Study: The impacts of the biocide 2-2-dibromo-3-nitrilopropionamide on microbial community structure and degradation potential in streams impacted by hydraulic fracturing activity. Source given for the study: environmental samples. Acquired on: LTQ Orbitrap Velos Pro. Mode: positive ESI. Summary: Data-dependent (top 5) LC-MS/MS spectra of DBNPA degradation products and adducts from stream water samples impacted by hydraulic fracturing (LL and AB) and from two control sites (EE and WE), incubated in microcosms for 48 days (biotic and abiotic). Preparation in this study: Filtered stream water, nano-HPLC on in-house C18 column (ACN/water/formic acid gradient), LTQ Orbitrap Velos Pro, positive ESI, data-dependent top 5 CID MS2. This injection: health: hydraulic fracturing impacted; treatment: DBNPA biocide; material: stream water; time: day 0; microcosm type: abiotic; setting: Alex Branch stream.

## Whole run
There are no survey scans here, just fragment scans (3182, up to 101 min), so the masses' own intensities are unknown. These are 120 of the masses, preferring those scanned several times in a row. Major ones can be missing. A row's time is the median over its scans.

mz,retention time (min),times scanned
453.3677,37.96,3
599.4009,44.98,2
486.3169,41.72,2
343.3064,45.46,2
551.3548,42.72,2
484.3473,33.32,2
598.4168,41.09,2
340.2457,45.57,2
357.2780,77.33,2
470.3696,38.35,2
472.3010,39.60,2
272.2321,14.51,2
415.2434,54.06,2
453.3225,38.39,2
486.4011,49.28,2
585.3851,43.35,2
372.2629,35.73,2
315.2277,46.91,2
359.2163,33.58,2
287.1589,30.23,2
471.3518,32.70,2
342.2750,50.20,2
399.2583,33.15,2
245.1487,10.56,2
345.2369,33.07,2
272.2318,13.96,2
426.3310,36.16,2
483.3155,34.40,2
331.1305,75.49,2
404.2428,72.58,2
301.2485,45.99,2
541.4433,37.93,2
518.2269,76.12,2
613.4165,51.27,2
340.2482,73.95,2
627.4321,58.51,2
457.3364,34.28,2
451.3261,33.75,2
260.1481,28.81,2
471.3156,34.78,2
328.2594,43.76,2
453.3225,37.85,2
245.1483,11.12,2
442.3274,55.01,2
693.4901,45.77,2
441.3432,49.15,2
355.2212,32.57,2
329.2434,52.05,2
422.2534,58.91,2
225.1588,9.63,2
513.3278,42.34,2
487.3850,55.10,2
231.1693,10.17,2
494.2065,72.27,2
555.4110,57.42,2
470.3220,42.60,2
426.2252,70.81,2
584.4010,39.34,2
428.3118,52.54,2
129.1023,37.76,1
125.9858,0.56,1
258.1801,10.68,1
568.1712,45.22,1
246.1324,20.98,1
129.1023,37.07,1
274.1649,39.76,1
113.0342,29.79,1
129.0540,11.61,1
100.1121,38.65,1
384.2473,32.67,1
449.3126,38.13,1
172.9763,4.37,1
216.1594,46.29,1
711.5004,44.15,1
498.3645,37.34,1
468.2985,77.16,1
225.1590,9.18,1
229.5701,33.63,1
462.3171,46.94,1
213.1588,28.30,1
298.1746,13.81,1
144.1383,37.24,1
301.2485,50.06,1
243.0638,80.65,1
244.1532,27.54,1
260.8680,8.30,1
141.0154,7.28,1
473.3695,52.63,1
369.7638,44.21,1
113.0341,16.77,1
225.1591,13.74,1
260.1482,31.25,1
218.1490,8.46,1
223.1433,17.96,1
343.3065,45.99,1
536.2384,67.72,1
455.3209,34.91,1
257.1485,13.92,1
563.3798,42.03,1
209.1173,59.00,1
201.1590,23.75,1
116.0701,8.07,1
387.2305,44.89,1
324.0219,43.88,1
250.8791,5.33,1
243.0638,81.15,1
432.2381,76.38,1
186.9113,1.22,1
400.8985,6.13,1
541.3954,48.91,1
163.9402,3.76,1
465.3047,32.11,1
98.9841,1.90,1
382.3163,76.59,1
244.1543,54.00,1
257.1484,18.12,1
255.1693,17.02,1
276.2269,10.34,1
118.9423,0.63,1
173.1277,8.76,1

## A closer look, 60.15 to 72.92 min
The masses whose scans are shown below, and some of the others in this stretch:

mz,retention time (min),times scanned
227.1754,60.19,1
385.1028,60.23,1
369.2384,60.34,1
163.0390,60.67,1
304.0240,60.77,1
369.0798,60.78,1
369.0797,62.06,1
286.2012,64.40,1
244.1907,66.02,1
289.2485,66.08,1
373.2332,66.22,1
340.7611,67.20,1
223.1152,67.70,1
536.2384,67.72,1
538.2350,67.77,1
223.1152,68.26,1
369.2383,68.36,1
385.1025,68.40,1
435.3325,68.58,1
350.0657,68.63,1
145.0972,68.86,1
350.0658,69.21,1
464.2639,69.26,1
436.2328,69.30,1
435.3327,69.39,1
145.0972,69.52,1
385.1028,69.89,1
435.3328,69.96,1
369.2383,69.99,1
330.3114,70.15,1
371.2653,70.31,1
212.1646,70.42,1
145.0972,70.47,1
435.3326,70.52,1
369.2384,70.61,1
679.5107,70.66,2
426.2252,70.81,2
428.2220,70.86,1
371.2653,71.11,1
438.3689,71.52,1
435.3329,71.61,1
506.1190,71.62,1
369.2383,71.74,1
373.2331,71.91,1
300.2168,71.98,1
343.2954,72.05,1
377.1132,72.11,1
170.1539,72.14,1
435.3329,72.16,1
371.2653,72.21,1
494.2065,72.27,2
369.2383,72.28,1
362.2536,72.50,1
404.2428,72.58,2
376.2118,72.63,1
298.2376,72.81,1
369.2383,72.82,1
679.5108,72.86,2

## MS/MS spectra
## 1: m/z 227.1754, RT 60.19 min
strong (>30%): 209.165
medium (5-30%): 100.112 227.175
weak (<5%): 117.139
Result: Ion C12H23N2O2+, likely [M+H]+ of C12H22N2O2; structure open. Estimated probability 0.80.
Structure candidates for C12H22N2O2 [M+H]+, most likely first:
- 1,8-diazacyclotetradecane-2,7-dione, O=C1CCCCC(=O)NCCCCCCN1 (12%)
- other (88%)
Peak assignments:
- m/z 227.175 C12H23N2O2+ precursor
- m/z 209.165 C12H21N2O+ loss of H2O
- m/z 100.112 C6H14N+ loss of C6H9NO2

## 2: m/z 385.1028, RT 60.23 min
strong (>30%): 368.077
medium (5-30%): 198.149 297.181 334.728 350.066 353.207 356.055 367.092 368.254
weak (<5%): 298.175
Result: Precursor loses NH3 to 368.077, H2O + NH3 to 350.066. Candidate ion formulas, none certain: C19H17N2O7+ 0.80. If C19H17N2O7+: assigned ions: 368.077 C19H14NO7+, 367.092 C19H15N2O6+, 350.066 C19H12NO6+.

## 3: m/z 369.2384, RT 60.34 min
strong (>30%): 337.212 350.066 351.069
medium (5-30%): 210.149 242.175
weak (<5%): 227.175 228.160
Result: Ion formula probably C19H33N2O5+. Some main peaks are unassigned, so the spectrum may be mixed.

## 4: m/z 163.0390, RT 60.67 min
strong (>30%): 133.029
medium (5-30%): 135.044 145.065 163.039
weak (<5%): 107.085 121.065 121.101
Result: Ion formula probably C9H7O3+. The call may need more than this one scan. Estimated probability 0.75.
Peak assignments:
- m/z 163.039 C9H7O3+ precursor
- m/z 135.044 C8H7O2+ loss of CO
- m/z 133.029 C8H5O2+ loss of CH2O

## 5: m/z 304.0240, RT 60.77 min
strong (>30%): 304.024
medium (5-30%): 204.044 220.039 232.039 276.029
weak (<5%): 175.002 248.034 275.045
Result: Likely metal adduct ion. Estimated probability 0.57.

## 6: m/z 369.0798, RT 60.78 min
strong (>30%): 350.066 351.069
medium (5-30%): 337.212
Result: Precursor loses H2O to 351.069. Candidate ion formulas, none certain: C19H18N2O2PS+ 0.10.

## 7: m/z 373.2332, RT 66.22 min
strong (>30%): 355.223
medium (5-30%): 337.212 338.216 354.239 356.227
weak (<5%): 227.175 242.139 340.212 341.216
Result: Ion C18H33N2O6+, likely [M+H]+ of C18H32N2O6; structure open. Estimated probability 0.97.
Structure candidates for C18H32N2O6 [M+H]+, most likely first:
- O=C(O)CCCCC(=O)NCCCCCCNC(=O)CCCCC(=O)O (23%)
- O=C(O)CCCCCNC(=O)CCCCCNC(=O)CCCCC(=O)O (in silico) (13%)
- other (64%)
Peak assignments:
- m/z 355.223 C18H31N2O5+ loss of H2O
- m/z 337.212 C18H29N2O4+ loss of 2 H2O
- m/z 242.139 C12H20NO4+ loss of C6H13NO2

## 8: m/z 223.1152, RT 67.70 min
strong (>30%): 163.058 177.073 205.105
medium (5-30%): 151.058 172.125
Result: Ion C13H19OS+, likely [M+H]+ of C13H18OS; structure open. Estimated probability 0.90. Likely class: Thiophenols.
Peak assignments:
- m/z 205.105 C13H17S+ loss of H2O
- m/z 177.073 C11H13S+ loss of C2H6O
- m/z 172.125 C13H16+•
- m/z 163.058 C10H11S+ loss of C3H8O
- m/z 151.058 C9H11S+ loss of C4H8O

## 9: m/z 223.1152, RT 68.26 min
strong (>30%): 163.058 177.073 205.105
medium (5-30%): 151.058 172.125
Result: Ion C13H19OS+, likely [M+H]+ of C13H18OS; structure open. Estimated probability 0.90. Likely class: Thiophenols.
Peak assignments:
- m/z 205.105 C13H17S+ loss of H2O
- m/z 177.073 C11H13S+ loss of C2H6O
- m/z 172.125 C13H16+•
- m/z 163.058 C10H11S+ loss of C3H8O
- m/z 151.058 C9H11S+ loss of C4H8O

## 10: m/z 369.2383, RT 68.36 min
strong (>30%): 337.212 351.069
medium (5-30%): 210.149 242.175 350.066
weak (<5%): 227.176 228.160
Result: Ion formula probably C19H33N2O5+. Estimated probability 0.61.
Peak assignments:
- m/z 337.212 C18H29N2O4+ loss of CH4O
- m/z 242.175 C13H24NO3+ loss of C6H9NO2
- m/z 228.160 C12H22NO3+ loss of C7H11NO2
- m/z 210.149 C12H20NO2+ loss of C7H13NO3

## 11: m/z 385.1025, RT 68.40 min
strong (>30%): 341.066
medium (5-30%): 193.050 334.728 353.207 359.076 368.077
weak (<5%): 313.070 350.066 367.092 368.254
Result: Ion formula probably C19H17N2O7+. Estimated probability 0.53.
Peak assignments:
- m/z 368.077 C19H14NO7+ loss of NH3
- m/z 367.092 C19H15N2O6+ loss of H2O
- m/z 341.066 C18H13O7+ loss of CH4N2
- m/z 313.070 C17H13O6+ loss of C2H4N2O
- m/z 193.050 C10H9O4+ loss of C9H8N2O3

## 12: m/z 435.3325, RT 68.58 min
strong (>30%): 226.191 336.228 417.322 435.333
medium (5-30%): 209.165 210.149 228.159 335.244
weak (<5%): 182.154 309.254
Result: Precursor loses H2O to 417.322. Candidate ion formulas, none certain: C24H43N4O3+ 0.89. If right, neutral C24H42N4O3, [M+H]+. If C24H43N4O3+: assigned product ions: 417.322 C24H41N4O2+, 336.228 C18H30N3O3+, 335.244 C18H31N4O2+, 228.159 C12H22NO3+, 226.191 C12H24N3O+, 210.149 C12H20NO2+, 209.165 C12H21N2O+.

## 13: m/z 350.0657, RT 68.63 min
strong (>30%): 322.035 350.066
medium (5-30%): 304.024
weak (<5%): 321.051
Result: Precursor loses C2H4 to 322.035, C2H6O to 304.024.

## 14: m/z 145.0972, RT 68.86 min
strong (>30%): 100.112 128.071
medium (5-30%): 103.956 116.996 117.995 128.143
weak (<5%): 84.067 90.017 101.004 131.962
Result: Tentatively Adipamide, NC(=O)CCCCC(N)=O (C6H12N2O2, [M+H]+). Estimated probability 0.63.
Structure candidates for C6H12N2O2 [M+H]+, most likely first:
- Adipamide, NC(=O)CCCCC(N)=O (63%)
- other (37%)
Peak assignments:
- m/z 128.071 C6H10NO2+ loss of NH3

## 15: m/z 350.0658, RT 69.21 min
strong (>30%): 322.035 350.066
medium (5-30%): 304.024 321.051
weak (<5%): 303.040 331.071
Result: Precursor loses C2H4 to 322.035, C2H6O to 304.024.

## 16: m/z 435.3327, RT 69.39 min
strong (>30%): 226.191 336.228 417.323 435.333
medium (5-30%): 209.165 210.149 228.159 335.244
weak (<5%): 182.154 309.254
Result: Precursor loses H2O to 417.323. Candidate ion formulas, none certain: C24H43N4O3+ 0.89. If right, neutral C24H42N4O3, [M+H]+. If C24H43N4O3+: assigned product ions: 417.323 C24H41N4O2+, 336.228 C18H30N3O3+, 335.244 C18H31N4O2+, 228.159 C12H22NO3+, 226.191 C12H24N3O+, 210.149 C12H20NO2+, 209.165 C12H21N2O+.

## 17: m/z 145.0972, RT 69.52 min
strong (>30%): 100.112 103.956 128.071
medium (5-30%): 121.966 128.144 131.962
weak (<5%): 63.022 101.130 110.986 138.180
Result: Tentatively Adipamide, NC(=O)CCCCC(N)=O (C6H12N2O2, [M+H]+). Estimated probability 0.62.
Structure candidates for C6H12N2O2 [M+H]+, most likely first:
- Adipamide, NC(=O)CCCCC(N)=O (62%)
- other (38%)
Peak assignments:
- m/z 128.071 C6H10NO2+ loss of NH3
- m/z 63.022 C5H3+

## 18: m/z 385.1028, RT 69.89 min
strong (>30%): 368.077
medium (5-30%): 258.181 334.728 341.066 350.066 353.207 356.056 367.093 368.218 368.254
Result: Ion formula probably C19H17N2O7+. Estimated probability 0.63.
Structure candidates for C19H16N2O7 [M+H]+, most likely first:
- NC(=O)C1=C(O)C2(O)C(=O)c3c(cc4cccc(O)c4c3O)CC2C(N)C1=O (21%)
- other (79%)
Peak assignments:
- m/z 368.077 C19H14NO7+ loss of NH3
- m/z 367.093 C19H15N2O6+ loss of H2O
- m/z 350.066 C19H12NO6+ loss of H2O + NH3
- m/z 341.066 C18H13O7+ loss of CH4N2

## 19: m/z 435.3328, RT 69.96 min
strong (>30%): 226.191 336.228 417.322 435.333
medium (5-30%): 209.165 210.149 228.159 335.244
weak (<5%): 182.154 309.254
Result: Ion formula probably C24H43N4O3+. May be an in-source fragment. Estimated probability 0.69.
Peak assignments:
- m/z 435.333 C24H43N4O3+ precursor
- m/z 417.322 C24H41N4O2+ loss of H2O
- m/z 336.228 C18H30N3O3+ loss of C6H13N
- m/z 335.244 C18H31N4O2+ loss of C6H12O
- m/z 228.159 C12H22NO3+
- m/z 226.191 C12H24N3O+
- m/z 210.149 C12H20NO2+
- m/z 209.165 C12H21N2O+

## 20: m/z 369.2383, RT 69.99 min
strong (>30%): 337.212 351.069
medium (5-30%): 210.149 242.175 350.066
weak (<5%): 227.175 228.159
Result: Ion formula probably C19H33N2O5+. Some main peaks are unassigned, so the spectrum may be mixed.

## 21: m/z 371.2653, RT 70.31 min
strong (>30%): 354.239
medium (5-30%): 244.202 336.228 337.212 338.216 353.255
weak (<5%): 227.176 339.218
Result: Tentatively N'-[6-[(6-amino-6-oxohexanoyl)amino]hexyl]hexanediamide, NC(=O)CCCCC(=O)NCCCCCCNC(=O)CCCCC(N)=O or a related isomer (C18H34N4O4, [M+H]+). Estimated probability 0.50.
Structure candidates for C18H34N4O4 [M+H]+, most likely first:
- N'-[6-[(6-amino-6-oxohexanoyl)amino]hexyl]hexanediamide, NC(=O)CCCCC(=O)NCCCCCCNC(=O)CCCCC(N)=O (39%)
- other (61%)
Peak assignments:
- m/z 354.239 C18H32N3O4+ loss of NH3
- m/z 353.255 C18H33N4O3+ loss of H2O
- m/z 336.228 C18H30N3O3+ loss of H2O + NH3
- m/z 244.202 C12H26N3O2+ loss of C6H9NO2

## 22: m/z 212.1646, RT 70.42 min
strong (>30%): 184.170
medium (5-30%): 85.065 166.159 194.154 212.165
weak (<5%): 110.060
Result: The ion is C12H22NO2+. Estimated probability 0.99.
Peak assignments:
- m/z 212.165 C12H22NO2+ precursor
- m/z 194.154 C12H20NO+ loss of H2O
- m/z 184.170 C11H22NO+ loss of CO
- m/z 166.159 C11H20N+ loss of CH2O2
- m/z 85.065 C5H9O+ loss of C7H13NO

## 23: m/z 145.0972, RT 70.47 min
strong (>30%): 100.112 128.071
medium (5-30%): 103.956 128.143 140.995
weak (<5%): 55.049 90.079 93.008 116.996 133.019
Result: Tentatively Adipamide, NC(=O)CCCCC(N)=O (C6H12N2O2, [M+H]+). Estimated probability 0.65.
Structure candidates for C6H12N2O2 [M+H]+, most likely first:
- Adipamide, NC(=O)CCCCC(N)=O (65%)
- other (35%)
Peak assignments:
- m/z 128.071 C6H10NO2+ loss of NH3

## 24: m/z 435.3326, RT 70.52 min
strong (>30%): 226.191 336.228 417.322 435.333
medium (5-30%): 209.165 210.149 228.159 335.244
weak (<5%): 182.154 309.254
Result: Precursor loses H2O to 417.322. Candidate ion formulas, none certain: C24H43N4O3+ 0.89. If right, neutral C24H42N4O3, [M+H]+. If C24H43N4O3+: fragments: 417.322 C24H41N4O2+, 336.228 C18H30N3O3+, 335.244 C18H31N4O2+, 228.159 C12H22NO3+, 226.191 C12H24N3O+, 210.149 C12H20NO2+, 209.165 C12H21N2O+.

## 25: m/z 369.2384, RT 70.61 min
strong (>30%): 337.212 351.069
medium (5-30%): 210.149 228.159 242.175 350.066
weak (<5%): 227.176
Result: Ion formula probably C19H33N2O5+. Estimated probability 0.61.
Peak assignments:
- m/z 337.212 C18H29N2O4+ loss of CH4O
- m/z 242.175 C13H24NO3+ loss of C6H9NO2
- m/z 228.159 C12H22NO3+ loss of C7H11NO2
- m/z 227.176 C12H23N2O2+ loss of C7H10O3
- m/z 210.149 C12H20NO2+ loss of C7H13NO3

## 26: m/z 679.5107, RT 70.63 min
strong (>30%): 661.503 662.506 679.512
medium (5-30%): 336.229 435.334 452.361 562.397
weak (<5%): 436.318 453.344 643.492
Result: Tentatively O=C1CCCCC(=O)NCCCCCCNC(=O)CCCCC(=O)NCCCCCCNC(=O)CCCCC(=O)NCCCCCCN1 (C36H66N6O6, [M+H]+). Estimated probability 0.63.
Structure candidates for C36H66N6O6 [M+H]+, most likely first:
- O=C1CCCCC(=O)NCCCCCCNC(=O)CCCCC(=O)NCCCCCCNC(=O)CCCCC(=O)NCCCCCCN1 (63%)
- other (37%)
Peak assignments:
- m/z 679.512 C36H67N6O6+ precursor
- m/z 661.503 C36H65N6O5+ loss of H2O
- m/z 643.492 C36H63N6O4+ loss of 2 H2O
- m/z 562.397 C30H52N5O5+ loss of C6H15NO
- m/z 453.344 C24H45N4O4+
- m/z 452.361 C24H46N5O3+
- m/z 436.318 C24H42N3O4+
- m/z 435.334 C24H43N4O3+
- m/z 336.229 C18H30N3O3+

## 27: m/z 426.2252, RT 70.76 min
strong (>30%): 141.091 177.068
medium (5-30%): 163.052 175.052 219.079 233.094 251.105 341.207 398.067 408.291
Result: Candidate ion formulas, none certain: C18H37NO8P+ 0.09.

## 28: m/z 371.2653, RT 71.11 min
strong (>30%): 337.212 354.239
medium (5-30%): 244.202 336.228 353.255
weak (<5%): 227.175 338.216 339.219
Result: Tentatively N'-[6-[(6-amino-6-oxohexanoyl)amino]hexyl]hexanediamide, NC(=O)CCCCC(=O)NCCCCCCNC(=O)CCCCC(N)=O or a related isomer (C18H34N4O4, [M+H]+). Estimated probability 0.50.
Structure candidates for C18H34N4O4 [M+H]+, most likely first:
- N'-[6-[(6-amino-6-oxohexanoyl)amino]hexyl]hexanediamide, NC(=O)CCCCC(=O)NCCCCCCNC(=O)CCCCC(N)=O (39%)
- other (61%)
Peak assignments:
- m/z 354.239 C18H32N3O4+ loss of NH3
- m/z 353.255 C18H33N4O3+ loss of H2O
- m/z 336.228 C18H30N3O3+ loss of H2O + NH3
- m/z 244.202 C12H26N3O2+ loss of C6H9NO2

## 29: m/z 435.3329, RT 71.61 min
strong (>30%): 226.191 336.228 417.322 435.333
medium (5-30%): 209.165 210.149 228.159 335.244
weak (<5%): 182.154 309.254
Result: Precursor loses H2O to 417.322. Candidate ion formulas, none certain: C24H43N4O3+ 0.89. If right, neutral C24H42N4O3, [M+H]+. If C24H43N4O3+: assigned ions: 417.322 C24H41N4O2+, 336.228 C18H30N3O3+, 335.244 C18H31N4O2+, 228.159 C12H22NO3+, 226.191 C12H24N3O+, 210.149 C12H20NO2+, 209.165 C12H21N2O+.

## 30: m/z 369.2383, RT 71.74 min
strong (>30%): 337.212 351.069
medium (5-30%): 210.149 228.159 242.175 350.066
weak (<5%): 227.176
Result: Ion formula probably C19H33N2O5+. Estimated probability 0.61.
Peak assignments:
- m/z 337.212 C18H29N2O4+ loss of CH4O
- m/z 242.175 C13H24NO3+ loss of C6H9NO2
- m/z 228.159 C12H22NO3+ loss of C7H11NO2
- m/z 227.176 C12H23N2O2+ loss of C7H10O3
- m/z 210.149 C12H20NO2+ loss of C7H13NO3

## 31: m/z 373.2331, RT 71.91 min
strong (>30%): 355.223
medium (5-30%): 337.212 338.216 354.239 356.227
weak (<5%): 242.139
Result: Ion C18H33N2O6+, likely [M+H]+ of C18H32N2O6; structure open. Estimated probability 0.99.
Structure candidates for C18H32N2O6 [M+H]+, most likely first:
- O=C(O)CCCCC(=O)NCCCCCCNC(=O)CCCCC(=O)O (23%)
- O=C(O)CCCCCNC(=O)CCCCCNC(=O)CCCCC(=O)O (in silico) (13%)
- other (64%)
Peak assignments:
- m/z 355.223 C18H31N2O5+ loss of H2O
- m/z 337.212 C18H29N2O4+ loss of 2 H2O
- m/z 242.139 C12H20NO4+ loss of C6H13NO2

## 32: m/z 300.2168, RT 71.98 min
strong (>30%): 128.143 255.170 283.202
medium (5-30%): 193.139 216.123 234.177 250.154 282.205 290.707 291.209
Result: Ion formula probably C16H30NO4+. Some main peaks are unassigned, so the spectrum may be mixed.

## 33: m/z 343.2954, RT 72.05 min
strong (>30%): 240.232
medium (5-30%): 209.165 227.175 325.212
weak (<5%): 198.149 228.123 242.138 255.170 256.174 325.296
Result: The ion is C19H39N2O3+. Estimated probability 0.95.
Peak assignments:
- m/z 240.232 C15H30NO+ loss of C4H9NO2
- m/z 227.175 C12H23N2O2+ loss of C7H16O

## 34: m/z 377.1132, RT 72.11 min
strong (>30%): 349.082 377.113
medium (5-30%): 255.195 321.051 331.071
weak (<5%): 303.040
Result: Precursor loses C2H4 to 349.082, C2H6O to 331.071, C4H8 to 321.051. Candidate ion formulas, none certain: C21H17N2O5+ 0.38.

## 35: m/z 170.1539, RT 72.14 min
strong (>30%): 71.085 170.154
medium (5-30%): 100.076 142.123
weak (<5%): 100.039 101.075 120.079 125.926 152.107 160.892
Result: Ion formula probably C10H20NO+. The call may need more than this one scan. Estimated probability 0.61.
Peak assignments:
- m/z 170.154 C10H20NO+ precursor
- m/z 142.123 C8H16NO+ loss of C2H4
- m/z 100.076 C5H10NO+ loss of C5H10
- m/z 71.085 C5H11+ loss of C5H9NO

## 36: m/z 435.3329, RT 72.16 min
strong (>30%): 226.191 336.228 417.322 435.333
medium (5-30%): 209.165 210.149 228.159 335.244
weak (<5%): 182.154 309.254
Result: Precursor loses H2O to 417.322. Candidate ion formulas, none certain: C24H43N4O3+ 0.89. If right, neutral C24H42N4O3, [M+H]+. If C24H43N4O3+: assigned product ions: 417.322 C24H41N4O2+, 336.228 C18H30N3O3+, 335.244 C18H31N4O2+, 228.159 C12H22NO3+, 226.191 C12H24N3O+, 210.149 C12H20NO2+, 209.165 C12H21N2O+.

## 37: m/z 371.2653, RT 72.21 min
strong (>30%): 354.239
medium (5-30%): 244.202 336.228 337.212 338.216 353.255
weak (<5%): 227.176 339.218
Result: Tentatively N'-[6-[(6-amino-6-oxohexanoyl)amino]hexyl]hexanediamide, NC(=O)CCCCC(=O)NCCCCCCNC(=O)CCCCC(N)=O or a related isomer (C18H34N4O4, [M+H]+). Estimated probability 0.50.
Structure candidates for C18H34N4O4 [M+H]+, most likely first:
- N'-[6-[(6-amino-6-oxohexanoyl)amino]hexyl]hexanediamide, NC(=O)CCCCC(=O)NCCCCCCNC(=O)CCCCC(N)=O (39%)
- other (61%)
Peak assignments:
- m/z 354.239 C18H32N3O4+ loss of NH3
- m/z 353.255 C18H33N4O3+ loss of H2O
- m/z 336.228 C18H30N3O3+ loss of H2O + NH3
- m/z 244.202 C12H26N3O2+ loss of C6H9NO2

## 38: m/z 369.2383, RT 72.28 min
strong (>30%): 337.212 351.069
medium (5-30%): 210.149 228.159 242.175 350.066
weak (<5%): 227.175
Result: Ion formula probably C19H33N2O5+. Estimated probability 0.61.
Peak assignments:
- m/z 337.212 C18H29N2O4+ loss of CH4O
- m/z 242.175 C13H24NO3+ loss of C6H9NO2
- m/z 228.159 C12H22NO3+ loss of C7H11NO2
- m/z 227.175 C12H23N2O2+ loss of C7H10O3
- m/z 210.149 C12H20NO2+ loss of C7H13NO3

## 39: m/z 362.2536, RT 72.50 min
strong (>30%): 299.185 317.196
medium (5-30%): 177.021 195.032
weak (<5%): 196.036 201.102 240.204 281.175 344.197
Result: Precursor loses C2H7N to 317.196. Candidate ion formulas, none certain: C18H36NO6+ 0.49.

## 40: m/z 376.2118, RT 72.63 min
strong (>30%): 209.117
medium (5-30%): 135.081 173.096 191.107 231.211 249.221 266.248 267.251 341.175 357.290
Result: Ion C21H30NO5+, likely [M+NH4]+ of C21H26O5; structure open. Estimated probability 0.99. Likely class: Benzene and substituted derivatives.
Structure candidates for C21H26O5 [M+NH4]+, most likely first:
- Bisphenol A (2,3-dihydroxypropyl) glycidyl ether, CC(C)(c1ccc(OCC(O)CO)cc1)c1ccc(OCC2CO2)cc1 (11%)
- other (89%)
Peak assignments:
- m/z 341.175 C21H25O4+ loss of H2O + NH3
- m/z 231.211 C17H27+ loss of C4H3NO5
- m/z 209.117 C12H17O3+ loss of C9H13NO2
- m/z 191.107 C12H15O2+ loss of C9H15NO3
- m/z 173.096 C12H13O+
- m/z 135.081 C9H11O+

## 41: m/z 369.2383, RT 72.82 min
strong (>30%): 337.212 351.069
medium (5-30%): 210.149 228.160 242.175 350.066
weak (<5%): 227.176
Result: Ion formula probably C19H33N2O5+. Estimated probability 0.61.
Peak assignments:
- m/z 337.212 C18H29N2O4+ loss of CH4O
- m/z 242.175 C13H24NO3+ loss of C6H9NO2
- m/z 228.160 C12H22NO3+ loss of C7H11NO2
- m/z 210.149 C12H20NO2+ loss of C7H13NO3

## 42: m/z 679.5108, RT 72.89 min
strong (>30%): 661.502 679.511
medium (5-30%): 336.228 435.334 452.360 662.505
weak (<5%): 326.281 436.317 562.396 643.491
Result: Tentatively O=C1CCCCC(=O)NCCCCCCNC(=O)CCCCC(=O)NCCCCCCNC(=O)CCCCC(=O)NCCCCCCN1 (C36H66N6O6, [M+H]+). Estimated probability 0.63.
Structure candidates for C36H66N6O6 [M+H]+, most likely first:
- O=C1CCCCC(=O)NCCCCCCNC(=O)CCCCC(=O)NCCCCCCNC(=O)CCCCC(=O)NCCCCCCN1 (63%)
- other (37%)
Peak assignments:
- m/z 679.511 C36H67N6O6+ precursor
- m/z 661.502 C36H65N6O5+ loss of H2O
- m/z 643.491 C36H63N6O4+ loss of 2 H2O
- m/z 562.396 C30H52N5O5+ loss of C6H15NO
- m/z 452.360 C24H46N5O3+
- m/z 436.317 C24H42N3O4+
- m/z 435.334 C24H43N4O3+
- m/z 336.228 C18H30N3O3+
- m/z 326.281 C18H36N3O2+

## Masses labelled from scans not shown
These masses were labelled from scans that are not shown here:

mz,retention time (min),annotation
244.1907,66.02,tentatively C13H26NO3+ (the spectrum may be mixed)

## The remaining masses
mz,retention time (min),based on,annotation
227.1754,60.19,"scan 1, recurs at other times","probably C12H22N2O2 [M+H]+ (perhaps background, or a peak's tail)"
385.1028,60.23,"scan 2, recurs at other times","no label (perhaps background, or a peak's tail)"
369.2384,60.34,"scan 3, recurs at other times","tentatively C19H33N2O5+ (the spectrum may be mixed) (perhaps background, or a peak's tail)"
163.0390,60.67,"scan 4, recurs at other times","tentatively C9H7O3+ (perhaps background, or a peak's tail)"
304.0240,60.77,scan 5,probably a metal adduct ion
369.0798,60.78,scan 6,no label
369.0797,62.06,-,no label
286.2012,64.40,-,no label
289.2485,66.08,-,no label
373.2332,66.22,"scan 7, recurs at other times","probably C18H32N2O6 [M+H]+ (perhaps background, or a peak's tail)"
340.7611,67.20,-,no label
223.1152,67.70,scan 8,probably C13H18OS [M+H]+
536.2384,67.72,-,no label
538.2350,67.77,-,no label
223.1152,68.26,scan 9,probably C13H18OS [M+H]+
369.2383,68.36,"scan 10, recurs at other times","tentatively C19H33N2O5+ (perhaps background, or a peak's tail)"
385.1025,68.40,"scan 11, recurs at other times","tentatively C19H17N2O7+ (perhaps background, or a peak's tail)"
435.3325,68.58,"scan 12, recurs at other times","no label (perhaps background, or a peak's tail)"
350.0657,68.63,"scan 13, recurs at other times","no label (perhaps background, or a peak's tail)"
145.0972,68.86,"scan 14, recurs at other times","tentatively Adipamide, C6H12N2O2 [M+H]+ (perhaps background, or a peak's tail)"
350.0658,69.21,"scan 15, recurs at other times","no label (perhaps background, or a peak's tail)"
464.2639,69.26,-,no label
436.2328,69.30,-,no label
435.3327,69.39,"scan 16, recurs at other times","no label (perhaps background, or a peak's tail)"
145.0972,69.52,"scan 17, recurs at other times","tentatively Adipamide, C6H12N2O2 [M+H]+ (perhaps background, or a peak's tail)"
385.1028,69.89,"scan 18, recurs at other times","tentatively C19H17N2O7+ (perhaps background, or a peak's tail)"
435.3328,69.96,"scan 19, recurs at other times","tentatively C24H43N4O3+ (perhaps background, or a peak's tail)"
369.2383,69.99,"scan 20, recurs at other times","tentatively C19H33N2O5+ (the spectrum may be mixed) (perhaps background, or a peak's tail)"
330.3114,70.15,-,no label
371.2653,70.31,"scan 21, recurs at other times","tentatively N'-[6-[(6-amino-6-oxohexanoyl)amino]hexyl]hexanediamide or an isomer, C18H34N4O4 [M+H]+, usually a lab contaminant (perhaps background, or a peak's tail)"
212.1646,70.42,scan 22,C12H22NO2+
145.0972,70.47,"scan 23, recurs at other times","tentatively Adipamide, C6H12N2O2 [M+H]+ (perhaps background, or a peak's tail)"
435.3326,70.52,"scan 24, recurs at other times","no label (perhaps background, or a peak's tail)"
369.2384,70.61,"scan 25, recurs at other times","tentatively C19H33N2O5+ (perhaps background, or a peak's tail)"
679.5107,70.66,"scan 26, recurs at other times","tentatively O=C1CCCCC(=O)NCCCCCCNC(=O)CCCCC(=O)NCCCCCCNC(=O)CCCCC(=O)NCCCCCCN1, C36H66N6O6 [M+H]+, usually a lab contaminant (perhaps background, or a peak's tail)"
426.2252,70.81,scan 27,no label
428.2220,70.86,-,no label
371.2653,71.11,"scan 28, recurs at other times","tentatively N'-[6-[(6-amino-6-oxohexanoyl)amino]hexyl]hexanediamide or an isomer, C18H34N4O4 [M+H]+, usually a lab contaminant (perhaps background, or a peak's tail)"
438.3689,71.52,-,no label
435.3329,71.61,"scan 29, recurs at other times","no label (perhaps background, or a peak's tail)"
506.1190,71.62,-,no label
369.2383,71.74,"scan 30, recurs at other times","tentatively C19H33N2O5+ (perhaps background, or a peak's tail)"
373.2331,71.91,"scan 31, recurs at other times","probably C18H32N2O6 [M+H]+ (perhaps background, or a peak's tail)"
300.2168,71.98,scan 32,tentatively C16H30NO4+ (the spectrum may be mixed)
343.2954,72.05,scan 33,C19H39N2O3+
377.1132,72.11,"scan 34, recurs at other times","no label (perhaps background, or a peak's tail)"
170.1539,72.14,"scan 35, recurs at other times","tentatively C10H20NO+ (perhaps background, or a peak's tail)"
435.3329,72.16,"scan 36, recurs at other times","no label (perhaps background, or a peak's tail)"
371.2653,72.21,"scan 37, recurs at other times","tentatively N'-[6-[(6-amino-6-oxohexanoyl)amino]hexyl]hexanediamide or an isomer, C18H34N4O4 [M+H]+, usually a lab contaminant (perhaps background, or a peak's tail)"
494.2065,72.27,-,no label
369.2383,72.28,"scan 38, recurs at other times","tentatively C19H33N2O5+ (perhaps background, or a peak's tail)"
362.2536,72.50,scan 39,no label
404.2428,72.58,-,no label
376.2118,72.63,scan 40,probably C21H26O5 [M+NH4]+
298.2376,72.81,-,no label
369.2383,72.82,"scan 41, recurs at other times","tentatively C19H33N2O5+ (perhaps background, or a peak's tail)"
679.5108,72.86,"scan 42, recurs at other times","tentatively O=C1CCCCC(=O)NCCCCCCNC(=O)CCCCC(=O)NCCCCCCNC(=O)CCCCC(=O)NCCCCCCN1, C36H66N6O6 [M+H]+, usually a lab contaminant (perhaps background, or a peak's tail)"